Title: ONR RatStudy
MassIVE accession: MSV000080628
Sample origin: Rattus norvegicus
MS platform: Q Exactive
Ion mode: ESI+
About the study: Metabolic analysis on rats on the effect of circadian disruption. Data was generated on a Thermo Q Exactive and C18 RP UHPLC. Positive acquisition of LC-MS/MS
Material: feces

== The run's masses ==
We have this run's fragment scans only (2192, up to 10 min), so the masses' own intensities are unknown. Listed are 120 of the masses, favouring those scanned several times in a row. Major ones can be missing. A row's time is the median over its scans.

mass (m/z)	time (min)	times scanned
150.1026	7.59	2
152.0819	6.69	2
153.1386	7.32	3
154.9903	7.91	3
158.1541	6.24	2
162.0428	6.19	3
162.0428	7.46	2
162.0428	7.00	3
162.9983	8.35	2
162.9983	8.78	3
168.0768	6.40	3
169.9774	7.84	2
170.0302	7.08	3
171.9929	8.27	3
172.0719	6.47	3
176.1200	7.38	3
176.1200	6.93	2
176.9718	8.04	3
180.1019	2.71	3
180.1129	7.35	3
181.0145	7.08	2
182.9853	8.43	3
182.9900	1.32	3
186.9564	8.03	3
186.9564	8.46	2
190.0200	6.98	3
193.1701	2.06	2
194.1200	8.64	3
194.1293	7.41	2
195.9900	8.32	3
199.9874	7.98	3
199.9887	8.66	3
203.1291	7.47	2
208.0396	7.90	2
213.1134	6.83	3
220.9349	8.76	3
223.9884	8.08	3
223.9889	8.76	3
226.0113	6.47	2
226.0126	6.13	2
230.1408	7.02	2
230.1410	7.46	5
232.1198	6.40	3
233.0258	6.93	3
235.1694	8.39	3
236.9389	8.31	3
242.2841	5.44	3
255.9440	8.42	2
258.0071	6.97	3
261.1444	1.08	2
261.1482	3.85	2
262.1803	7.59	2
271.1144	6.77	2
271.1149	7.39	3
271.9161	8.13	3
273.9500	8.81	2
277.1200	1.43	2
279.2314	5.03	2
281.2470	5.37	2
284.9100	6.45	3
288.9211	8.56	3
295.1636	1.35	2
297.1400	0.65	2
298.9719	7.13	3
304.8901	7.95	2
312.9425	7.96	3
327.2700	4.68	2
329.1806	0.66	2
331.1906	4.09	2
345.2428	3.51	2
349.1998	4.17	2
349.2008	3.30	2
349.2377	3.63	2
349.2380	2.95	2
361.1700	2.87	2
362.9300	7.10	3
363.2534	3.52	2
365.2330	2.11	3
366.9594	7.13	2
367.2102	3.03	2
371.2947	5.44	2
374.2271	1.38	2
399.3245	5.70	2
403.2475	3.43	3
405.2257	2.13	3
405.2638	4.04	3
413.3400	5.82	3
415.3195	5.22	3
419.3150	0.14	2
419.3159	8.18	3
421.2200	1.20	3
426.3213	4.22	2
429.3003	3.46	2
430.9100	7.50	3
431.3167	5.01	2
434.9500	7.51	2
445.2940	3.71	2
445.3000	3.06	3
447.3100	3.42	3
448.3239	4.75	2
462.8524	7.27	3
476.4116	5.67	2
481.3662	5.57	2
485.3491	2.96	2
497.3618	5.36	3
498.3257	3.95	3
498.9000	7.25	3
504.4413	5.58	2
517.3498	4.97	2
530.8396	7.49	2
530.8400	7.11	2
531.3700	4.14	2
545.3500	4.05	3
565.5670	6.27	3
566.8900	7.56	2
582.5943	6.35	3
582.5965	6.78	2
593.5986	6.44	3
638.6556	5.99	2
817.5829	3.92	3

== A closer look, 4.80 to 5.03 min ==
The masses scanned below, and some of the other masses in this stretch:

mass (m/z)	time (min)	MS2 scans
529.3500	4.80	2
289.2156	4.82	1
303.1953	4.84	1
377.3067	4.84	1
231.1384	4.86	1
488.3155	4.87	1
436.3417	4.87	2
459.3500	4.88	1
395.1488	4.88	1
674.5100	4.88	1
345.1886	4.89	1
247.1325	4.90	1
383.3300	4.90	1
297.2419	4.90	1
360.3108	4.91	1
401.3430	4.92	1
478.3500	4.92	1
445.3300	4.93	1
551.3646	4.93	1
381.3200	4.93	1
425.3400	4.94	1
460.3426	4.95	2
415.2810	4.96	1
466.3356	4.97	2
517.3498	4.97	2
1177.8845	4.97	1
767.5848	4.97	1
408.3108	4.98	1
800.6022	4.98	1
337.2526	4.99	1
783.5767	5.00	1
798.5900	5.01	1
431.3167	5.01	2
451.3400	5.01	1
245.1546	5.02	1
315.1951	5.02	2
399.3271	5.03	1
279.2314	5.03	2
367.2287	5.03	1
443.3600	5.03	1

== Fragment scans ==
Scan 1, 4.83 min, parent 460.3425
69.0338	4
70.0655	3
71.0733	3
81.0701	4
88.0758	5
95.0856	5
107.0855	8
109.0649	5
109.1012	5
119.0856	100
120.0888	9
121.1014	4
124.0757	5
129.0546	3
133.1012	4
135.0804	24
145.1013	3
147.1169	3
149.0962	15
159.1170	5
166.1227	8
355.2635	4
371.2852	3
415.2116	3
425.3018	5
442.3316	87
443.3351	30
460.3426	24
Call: The ion is C28H46NO4+.
Fragment ions: 81.0701 C6H9+; 88.0758 C4H10NO+; 95.0856 C7H11+; 107.0855 C8H11+; 109.0649 C7H9O+; 109.1012 C8H13+; 119.0856 C9H11+; 121.1014 C9H13+; 124.0757 C7H10NO+; 135.0804 C9H11O+; 149.0962 C10H13O+; 159.1170 C12H15+; 166.1227 C10H16NO+; 442.3316 C28H44NO3+ (loss of H2O); 460.3426 C28H46NO4+ (precursor)

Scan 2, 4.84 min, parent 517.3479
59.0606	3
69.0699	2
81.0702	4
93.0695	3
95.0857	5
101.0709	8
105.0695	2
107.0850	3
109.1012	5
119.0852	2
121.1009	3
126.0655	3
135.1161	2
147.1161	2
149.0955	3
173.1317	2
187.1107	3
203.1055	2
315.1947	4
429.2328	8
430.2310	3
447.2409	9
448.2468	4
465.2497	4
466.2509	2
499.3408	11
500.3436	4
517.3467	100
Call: Best ion formula, uncertain: C29H50NaO6+.
Fragment ions: 69.0699 C5H9+; 81.0702 C6H9+; 93.0695 C7H9+; 95.0857 C7H11+; 105.0695 C8H9+; 107.0850 C8H11+; 109.1012 C8H13+; 119.0852 C9H11+; 121.1009 C9H13+; 135.1161 C10H15+; 147.1161 C11H15+; 149.0955 C10H13O+; 173.1317 C13H17+; 315.1947 C18H28NaO3+; 499.3408 C29H48NaO5+ (loss of H2O); 517.3467 C29H50NaO6+ (precursor)

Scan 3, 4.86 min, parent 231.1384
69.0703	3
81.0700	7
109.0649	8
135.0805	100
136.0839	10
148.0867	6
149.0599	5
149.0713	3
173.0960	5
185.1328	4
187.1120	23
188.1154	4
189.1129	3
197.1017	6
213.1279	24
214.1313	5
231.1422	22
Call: The ion is C15H19O2+.
Fragment ions: 81.0700 C6H9+; 109.0649 C7H9O+; 135.0805 C9H11O+ (loss of C6H8O); 149.0599 C9H9O2+ (loss of C6H10); 173.0960 C12H13O+ (loss of C3H6O); 187.1120 C13H15O+ (loss of C2H4O); 213.1279 C15H17O+ (loss of H2O)
Ranked candidates for C15H20O3 [M+H-H2O]+: Cc1ccc2c(c1C)OC(C)(CCC(=O)O)CC2 16%; something else 84%

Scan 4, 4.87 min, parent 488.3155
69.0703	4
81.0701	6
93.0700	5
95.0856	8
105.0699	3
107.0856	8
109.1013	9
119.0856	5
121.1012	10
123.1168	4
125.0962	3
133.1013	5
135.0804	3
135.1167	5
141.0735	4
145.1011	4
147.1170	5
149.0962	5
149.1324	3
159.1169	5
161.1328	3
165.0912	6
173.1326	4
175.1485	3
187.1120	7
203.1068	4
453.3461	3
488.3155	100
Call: Best ion formula, uncertain: C27H47NNaO3S+. This ion alone may not settle the call.
Fragment ions: 69.0703 C5H9+; 81.0701 C6H9+; 93.0700 C7H9+; 95.0856 C7H11+; 105.0699 C8H9+; 107.0856 C8H11+; 109.1013 C8H13+; 119.0856 C9H11+; 121.1012 C9H13+; 123.1168 C9H15+; 125.0962 C8H13O+; 133.1013 C10H13+; 135.0804 C9H11O+; 135.1167 C10H15+; 141.0735 C8H13S+; 145.1011 C11H13+; 147.1170 C11H15+; 149.0962 C10H13O+; 149.1324 C11H17+; 159.1169 C12H15+; 161.1328 C12H17+; 165.0912 C10H13O2+; 173.1326 C13H17+; 175.1485 C13H19+; 187.1120 C13H15O+; 203.1068 C13H15O2+; 488.3155 C27H47NNaO3S+ (precursor)

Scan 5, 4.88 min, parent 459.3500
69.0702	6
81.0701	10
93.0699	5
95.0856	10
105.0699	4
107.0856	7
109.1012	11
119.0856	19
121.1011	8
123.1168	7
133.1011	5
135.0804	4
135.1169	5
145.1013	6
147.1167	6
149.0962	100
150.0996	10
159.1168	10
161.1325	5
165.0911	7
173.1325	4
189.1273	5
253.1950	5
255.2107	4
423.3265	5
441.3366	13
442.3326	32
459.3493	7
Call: Best ion formula, uncertain: C29H47O4+.
Fragment ions: 69.0702 C5H9+; 81.0701 C6H9+; 93.0699 C7H9+; 95.0856 C7H11+; 105.0699 C8H9+; 107.0856 C8H11+; 109.1012 C8H13+; 119.0856 C9H11+; 121.1011 C9H13+; 123.1168 C9H15+; 133.1011 C10H13+; 135.1169 C10H15+; 145.1013 C11H13+; 147.1167 C11H15+; 149.0962 C10H13O+; 159.1168 C12H15+; 161.1325 C12H17+; 165.0911 C10H13O2+; 189.1273 C13H17O+; 253.1950 C19H25+; 423.3265 C29H43O2+ (loss of 2 H2O); 441.3366 C29H45O3+ (loss of H2O); 459.3493 C29H47O4+ (precursor)

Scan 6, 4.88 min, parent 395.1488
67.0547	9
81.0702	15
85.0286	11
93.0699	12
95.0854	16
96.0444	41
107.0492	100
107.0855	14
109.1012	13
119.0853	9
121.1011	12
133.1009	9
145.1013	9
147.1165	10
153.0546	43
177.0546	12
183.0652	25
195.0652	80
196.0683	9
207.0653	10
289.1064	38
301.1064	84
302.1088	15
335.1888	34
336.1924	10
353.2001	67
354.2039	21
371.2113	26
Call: C23H23O6+; most likely C23H22O6 as [M+H]+. No structure assigned.
Fragment ions: 67.0547 C5H7+; 81.0702 C6H9+; 85.0286 C4H5O2+; 93.0699 C7H9+; 95.0854 C7H11+; 107.0492 C7H7O+; 107.0855 C8H11+; 109.1012 C8H13+; 119.0853 C9H11+; 121.1011 C9H13+; 133.1009 C10H13+; 145.1013 C11H13+; 147.1165 C11H15+; 153.0546 C8H9O3+; 177.0546 C10H9O3+; 183.0652 C9H11O4+; 195.0652 C10H11O4+; 207.0653 C11H11O4+; 289.1064 C16H17O5+; 301.1064 C17H17O5+ (loss of C6H6O)
Ranked candidates for C23H22O6 [M+H]+: COc1cc(O)c(Cc2ccccc2O)c(O)c1C(=O)CCc1ccc(O)cc1 47%; something else 53%

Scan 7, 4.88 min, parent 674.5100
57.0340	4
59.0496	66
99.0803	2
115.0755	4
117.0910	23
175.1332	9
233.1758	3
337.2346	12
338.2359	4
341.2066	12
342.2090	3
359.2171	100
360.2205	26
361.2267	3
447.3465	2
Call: Best ion formula, uncertain: C33H72NO12+. A better scan would help confirm this.

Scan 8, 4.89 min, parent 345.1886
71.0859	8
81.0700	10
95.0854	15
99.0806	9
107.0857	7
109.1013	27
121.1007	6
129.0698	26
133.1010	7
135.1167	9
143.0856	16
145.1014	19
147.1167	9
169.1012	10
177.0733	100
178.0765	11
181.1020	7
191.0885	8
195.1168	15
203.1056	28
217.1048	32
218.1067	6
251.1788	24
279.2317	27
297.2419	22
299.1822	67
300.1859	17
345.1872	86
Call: C21H29O2S+; most likely C21H28O2S as [M+H]+. No structure assigned.
Fragment ions: 71.0859 C5H11+; 81.0700 C6H9+; 95.0854 C7H11+; 99.0806 C6H11O+; 107.0857 C8H11+; 109.1013 C8H13+; 121.1007 C9H13+; 129.0698 C10H9+; 133.1010 C10H13+; 135.1167 C10H15+; 143.0856 C11H11+; 145.1014 C11H13+; 147.1167 C11H15+; 169.1012 C13H13+; 177.0733 C11H13S+; 181.1020 C14H13+; 191.0885 C12H15S+; 195.1168 C15H15+; 203.1056 C13H15O2+; 217.1048 C14H17S+; 251.1788 C19H23+ (loss of C2H6O2S); 299.1822 C20H27S+ (loss of CH2O2); 345.1872 C21H29O2S+ (precursor)

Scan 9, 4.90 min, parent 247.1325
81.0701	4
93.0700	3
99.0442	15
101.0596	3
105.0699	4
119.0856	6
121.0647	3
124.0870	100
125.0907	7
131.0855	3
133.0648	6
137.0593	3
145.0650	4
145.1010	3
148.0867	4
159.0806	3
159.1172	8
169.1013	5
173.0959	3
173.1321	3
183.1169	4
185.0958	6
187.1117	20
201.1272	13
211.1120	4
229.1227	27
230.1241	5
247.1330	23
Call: The ion is C15H19O3+. A better scan would help confirm this.

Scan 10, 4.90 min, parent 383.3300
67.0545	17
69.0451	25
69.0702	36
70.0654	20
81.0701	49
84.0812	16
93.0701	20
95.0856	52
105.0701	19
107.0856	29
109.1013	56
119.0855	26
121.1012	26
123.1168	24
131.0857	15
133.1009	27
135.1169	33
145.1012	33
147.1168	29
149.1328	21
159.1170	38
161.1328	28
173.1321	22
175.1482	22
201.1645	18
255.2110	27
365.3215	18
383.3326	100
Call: Precursor loses H2O to 365.3215. Low-mass fragments fit 173.1321 C13H17+, 161.1328 C12H17+, 159.1170 C12H15+, 149.1328 C11H17+, 147.1168 C11H15+, 145.1012 C11H13+, 135.1169 C10H15+, 133.1009 C10H13+, 131.0857 C10H11+, 123.1168 C9H15+, 121.1012 C9H13+, 119.0855 C9H11+, 109.1013 C8H13+, 107.0856 C8H11+, 105.0701 C8H9+, 95.0856 C7H11+, 93.0701 C7H9+, 84.0812 C5H10N+, 81.0701 C6H9+, 70.0654 C4H8N+, 69.0702 C5H9+, 69.0451 C3H5N2+, 67.0545 C5H7+. Often a marker: 84.0812 (lysine or pipecolate immonium), 70.0654 (proline immonium); isomers are possible. No confident formula. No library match.

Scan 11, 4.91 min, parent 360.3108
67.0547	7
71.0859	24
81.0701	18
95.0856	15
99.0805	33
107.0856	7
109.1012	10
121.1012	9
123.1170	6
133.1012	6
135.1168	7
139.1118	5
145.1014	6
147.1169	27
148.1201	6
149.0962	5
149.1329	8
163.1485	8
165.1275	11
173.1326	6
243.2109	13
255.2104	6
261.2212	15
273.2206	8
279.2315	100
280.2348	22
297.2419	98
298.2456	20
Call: C20H42NO4+; most likely C20H38O4 as [M+NH4]+. No structure assigned. Likely class: Fatty Acyls.
Fragment ions: 67.0547 C5H7+; 71.0859 C5H11+; 81.0701 C6H9+; 95.0856 C7H11+; 99.0805 C6H11O+; 107.0856 C8H11+; 109.1012 C8H13+; 121.1012 C9H13+; 123.1170 C9H15+; 133.1012 C10H13+; 135.1168 C10H15+; 139.1118 C9H15O+; 145.1014 C11H13+; 147.1169 C11H15+; 149.0962 C10H13O+; 149.1329 C11H17+; 163.1485 C12H19+; 165.1275 C11H17O+; 173.1326 C13H17+; 243.2109 C18H27+; 261.2212 C18H29O+; 279.2315 C18H31O2+; 297.2419 C18H33O3+

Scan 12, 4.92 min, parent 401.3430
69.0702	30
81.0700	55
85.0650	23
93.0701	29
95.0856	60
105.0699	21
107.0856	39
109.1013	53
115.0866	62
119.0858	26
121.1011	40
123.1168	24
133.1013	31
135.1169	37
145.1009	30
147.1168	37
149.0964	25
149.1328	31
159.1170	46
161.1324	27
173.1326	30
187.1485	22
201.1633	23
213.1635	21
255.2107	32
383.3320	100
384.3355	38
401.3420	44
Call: Precursor loses H2O to 383.3320. Low-mass fragments fit 173.1326 C13H17+, 161.1324 C12H17+, 159.1170 C12H15+, 149.1328 C11H17+, 147.1168 C11H15+, 145.1009 C11H13+, 135.1169 C10H15+, 133.1013 C10H13+, 123.1168 C9H15+, 121.1011 C9H13+, 119.0858 C9H11+, 115.0866 C5H11N2O+, 109.1013 C8H13+, 107.0856 C8H11+, 105.0699 C8H9+, 95.0856 C7H11+, 93.0701 C7H9+, 81.0700 C6H9+, 69.0702 C5H9+. No confident formula. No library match.

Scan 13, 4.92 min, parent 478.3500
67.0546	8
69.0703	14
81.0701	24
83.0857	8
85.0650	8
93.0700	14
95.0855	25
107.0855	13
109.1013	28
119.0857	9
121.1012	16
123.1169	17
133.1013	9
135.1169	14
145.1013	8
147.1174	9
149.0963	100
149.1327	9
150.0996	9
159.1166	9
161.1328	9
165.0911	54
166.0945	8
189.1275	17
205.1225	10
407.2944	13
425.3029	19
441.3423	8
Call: C28H48NO5+; most likely C28H44O5 as [M+NH4]+. No structure assigned.
Fragment ions: 67.0546 C5H7+; 69.0703 C5H9+; 81.0701 C6H9+; 83.0857 C6H11+; 85.0650 C5H9O+; 93.0700 C7H9+; 95.0855 C7H11+; 107.0855 C8H11+; 109.1013 C8H13+; 119.0857 C9H11+; 121.1012 C9H13+; 123.1169 C9H15+; 133.1013 C10H13+; 135.1169 C10H15+; 145.1013 C11H13+; 147.1174 C11H15+; 149.0963 C10H13O+; 149.1327 C11H17+; 159.1166 C12H15+; 161.1328 C12H17+; 165.0911 C10H13O2+; 189.1275 C13H17O+; 205.1225 C13H17O2+; 407.2944 C28H39O2+; 425.3029 C28H41O3+ (loss of 2 H2O + NH3)

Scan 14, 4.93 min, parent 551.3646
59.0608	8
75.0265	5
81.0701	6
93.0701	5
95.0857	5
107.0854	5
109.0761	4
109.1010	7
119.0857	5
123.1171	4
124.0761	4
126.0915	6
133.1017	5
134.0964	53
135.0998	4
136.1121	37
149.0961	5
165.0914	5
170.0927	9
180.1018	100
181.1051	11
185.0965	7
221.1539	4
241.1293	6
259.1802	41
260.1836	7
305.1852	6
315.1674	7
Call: Low-mass fragments fit 136.1121 C9H14N+, 134.0964 C9H12N+, 133.1017 C10H13+, 119.0857 C9H11+, 109.1010 C8H13+, 107.0854 C8H11+, 95.0857 C7H11+, 93.0701 C7H9+, 81.0701 C6H9+, 59.0608 C2H7N2+. No confident formula. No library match.

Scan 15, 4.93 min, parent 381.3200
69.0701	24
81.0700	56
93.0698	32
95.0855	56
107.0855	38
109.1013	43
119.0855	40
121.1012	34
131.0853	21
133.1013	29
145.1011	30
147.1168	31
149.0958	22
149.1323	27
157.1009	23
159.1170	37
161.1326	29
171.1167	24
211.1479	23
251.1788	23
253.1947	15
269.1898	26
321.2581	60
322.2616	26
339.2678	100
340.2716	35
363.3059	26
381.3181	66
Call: Low-mass fragments fit 171.1167 C13H15+, 161.1326 C12H17+, 159.1170 C12H15+, 157.1009 C12H13+, 149.1323 C11H17+, 147.1168 C11H15+, 145.1011 C11H13+, 133.1013 C10H13+, 131.0853 C10H11+, 121.1012 C9H13+, 119.0855 C9H11+, 109.1013 C8H13+, 107.0855 C8H11+, 95.0855 C7H11+, 93.0698 C7H9+, 81.0700 C6H9+, 69.0701 C5H9+. No confident formula. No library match.

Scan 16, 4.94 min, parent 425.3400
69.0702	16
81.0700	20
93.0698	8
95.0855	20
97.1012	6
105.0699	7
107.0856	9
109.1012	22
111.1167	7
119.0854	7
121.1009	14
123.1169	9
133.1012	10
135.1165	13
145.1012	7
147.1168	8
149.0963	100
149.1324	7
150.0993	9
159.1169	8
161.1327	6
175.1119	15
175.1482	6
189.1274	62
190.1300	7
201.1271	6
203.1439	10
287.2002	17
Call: [M+H]+ of C29H44O2; a weak lead is alpha-Tocotrienol, CC(C)=CCCC(C)=CCCC(C)=CCCC1(C)CCc2c(C)c(O)c(C)c(C)c2O1 or something close to it.
Fragment ions: 69.0702 C5H9+; 81.0700 C6H9+; 93.0698 C7H9+; 95.0855 C7H11+; 97.1012 C7H13+; 105.0699 C8H9+; 107.0856 C8H11+; 109.1012 C8H13+; 111.1167 C8H15+; 119.0854 C9H11+; 121.1009 C9H13+; 123.1169 C9H15+; 133.1012 C10H13+; 135.1165 C10H15+; 145.1012 C11H13+; 147.1168 C11H15+; 149.0963 C10H13O+; 149.1324 C11H17+; 159.1169 C12H15+; 161.1327 C12H17+; 175.1119 C12H15O+; 175.1482 C13H19+; 189.1274 C13H17O+; 201.1271 C14H17O+; 203.1439 C14H19O+; 287.2002 C19H27O2+
Ranked candidates for C29H44O2 [M+H]+: alpha-Tocotrienol, CC(C)=CCCC(C)=CCCC(C)=CCCC1(C)CCc2c(C)c(O)c(C)c(C)c2O1 31%; CC(=CCCC(C)=CCCC(C)=CCCC1(C)CCc2c(C)cc(C)c(C)c2O1)CO (in silico) 6%; CC(C)C1=C2C3CCC4C(C)(CCC5C(C)(C)CCCC54C)C3CCC2(C=O)CC1=O 3%; something else 60%

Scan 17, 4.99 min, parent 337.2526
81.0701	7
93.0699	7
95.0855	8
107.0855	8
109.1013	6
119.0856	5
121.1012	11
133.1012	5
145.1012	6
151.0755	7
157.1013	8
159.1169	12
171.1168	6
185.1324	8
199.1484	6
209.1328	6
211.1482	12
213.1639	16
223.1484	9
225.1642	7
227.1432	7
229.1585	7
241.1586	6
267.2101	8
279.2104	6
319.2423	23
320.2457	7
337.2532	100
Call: The ion is C24H33O+. Possibly formed in the source.
Fragment ions: 81.0701 C6H9+; 93.0699 C7H9+; 95.0855 C7H11+; 107.0855 C8H11+; 109.1013 C8H13+; 119.0856 C9H11+; 121.1012 C9H13+; 133.1012 C10H13+; 145.1012 C11H13+; 157.1013 C12H13+; 159.1169 C12H15+; 171.1168 C13H15+; 185.1324 C14H17+; 199.1484 C15H19+; 209.1328 C16H17+; 211.1482 C16H19+; 213.1639 C16H21+; 223.1484 C17H19+; 225.1642 C17H21+; 227.1432 C16H19O+; 229.1585 C16H21O+; 241.1586 C17H21O+ (loss of C7H12); 267.2101 C20H27+ (loss of C4H6O); 279.2104 C21H27+ (loss of C3H6O); 319.2423 C24H31+ (loss of H2O); 337.2532 C24H33O+ (precursor)

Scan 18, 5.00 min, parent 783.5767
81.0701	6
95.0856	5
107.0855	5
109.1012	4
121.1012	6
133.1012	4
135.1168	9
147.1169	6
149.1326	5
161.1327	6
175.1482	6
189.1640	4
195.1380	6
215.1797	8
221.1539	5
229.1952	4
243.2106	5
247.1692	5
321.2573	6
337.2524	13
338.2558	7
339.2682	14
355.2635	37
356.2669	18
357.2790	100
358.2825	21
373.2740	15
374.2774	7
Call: [M+H]+ of C48H78O8; a weak lead is CC(CCC(=O)O)C1CCC2C3C(O)CC4CC(OC(=O)CCC(C)C5CCC6C7C(O)CC8CC(O)CCC8(C)C7CC(O)C56C)CCC4(C)C3CCC12C or something close to it.
Fragment ions: 81.0701 C6H9+; 95.0856 C7H11+; 107.0855 C8H11+; 121.1012 C9H13+; 135.1168 C10H15+; 147.1169 C11H15+; 149.1326 C11H17+; 161.1327 C12H17+; 175.1482 C13H19+; 189.1640 C14H21+; 195.1380 C12H19O2+; 215.1797 C16H23+; 221.1539 C14H21O2+; 243.2106 C18H27+; 247.1692 C16H23O2+; 321.2573 C24H33+; 337.2524 C24H33O+; 339.2682 C24H35O+; 355.2635 C24H35O2+; 357.2790 C24H37O2+; 373.2740 C24H37O3+
Ranked candidates for C48H78O8 [M+H]+: CC(CCC(=O)O)C1CCC2C3C(O)CC4CC(OC(=O)CCC(C)C5CCC6C7C(O)CC8CC(O)CCC8(C)C7CC(O)C56C)CCC4(C)C3CCC12C 38%; CC(CCC(=O)OC1CCC2(C)C(C1)CC(O)C1C2CC(O)C2(C)C(C(C)CCC(=O)O)CCC12)C1CCC2C3CCC4CC(O)CCC4(C)C3CC(O)C12C 10%; CC(CCC(=O)OC1CCC2(C)C(C1)CC(O)C1C2CC(O)C2(C)C(C(C)CCC(=O)O)CCC12)C1CCC2C3C(O)CC4CC(O)CCC4(C)C3CCC12C 7%; something else 45%

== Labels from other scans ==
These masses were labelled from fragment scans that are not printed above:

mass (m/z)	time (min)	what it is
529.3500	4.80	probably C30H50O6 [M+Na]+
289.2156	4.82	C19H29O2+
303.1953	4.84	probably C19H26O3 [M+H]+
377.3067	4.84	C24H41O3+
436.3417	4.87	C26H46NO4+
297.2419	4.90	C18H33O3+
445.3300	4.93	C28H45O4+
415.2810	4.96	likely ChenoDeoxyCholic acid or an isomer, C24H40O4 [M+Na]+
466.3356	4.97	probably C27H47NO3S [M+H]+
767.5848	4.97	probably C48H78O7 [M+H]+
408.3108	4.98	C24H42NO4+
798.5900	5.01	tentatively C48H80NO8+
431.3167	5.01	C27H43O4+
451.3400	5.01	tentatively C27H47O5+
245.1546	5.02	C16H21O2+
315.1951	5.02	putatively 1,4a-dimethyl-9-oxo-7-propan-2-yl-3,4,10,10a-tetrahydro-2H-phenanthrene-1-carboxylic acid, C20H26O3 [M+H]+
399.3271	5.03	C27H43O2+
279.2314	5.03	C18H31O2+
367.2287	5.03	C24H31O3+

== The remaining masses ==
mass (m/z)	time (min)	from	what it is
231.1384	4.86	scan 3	C15H19O2+
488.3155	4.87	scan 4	tentatively C27H47NNaO3S+
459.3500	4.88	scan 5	tentatively C29H47O4+
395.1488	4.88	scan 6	probably C23H22O6 [M+H]+
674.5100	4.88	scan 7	tentatively C33H72NO12+
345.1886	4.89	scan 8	probably C21H28O2S [M+H]+
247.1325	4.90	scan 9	probably C15H19O3+
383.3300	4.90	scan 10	unknown
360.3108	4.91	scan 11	probably C20H38O4 [M+NH4]+
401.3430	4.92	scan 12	unknown
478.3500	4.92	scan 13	probably C28H44O5 [M+NH4]+
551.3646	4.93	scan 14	unknown
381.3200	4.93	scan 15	unknown
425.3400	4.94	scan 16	tentatively alpha-Tocotrienol or an isomer, C29H44O2 [M+H]+
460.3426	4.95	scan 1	C28H46NO4+
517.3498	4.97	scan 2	tentatively C29H50NaO6+
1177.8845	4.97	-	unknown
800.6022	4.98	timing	probably [M+NH4]+ of the molecule that gives 783.5767 (C48H78O8)
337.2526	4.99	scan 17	C24H33O+
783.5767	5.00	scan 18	tentatively CC(CCC(=O)O)C1CCC2C3C(O)CC4CC(OC(=O)CCC(C)C5CCC6C7C(O)CC8CC(O)CCC8(C)C7CC(O)C56C)CCC4(C)C3CCC12C or an isomer, C48H78O8 [M+H]+
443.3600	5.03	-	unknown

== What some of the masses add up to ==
- At 5.00 min, 2 masses probably come from one molecule, tentatively CC(CCC(=O)O)C1CCC2C3C(O)CC4CC(OC(=O)CCC(C)C5CCC6C7C(O)CC8CC(O)CCC8(C)C7CC(O)C56C)CCC4(C)C3CCC12C or an isomer (C48H78O8): 783.5767 [M+H]+ and 800.6022 [M+NH4]+.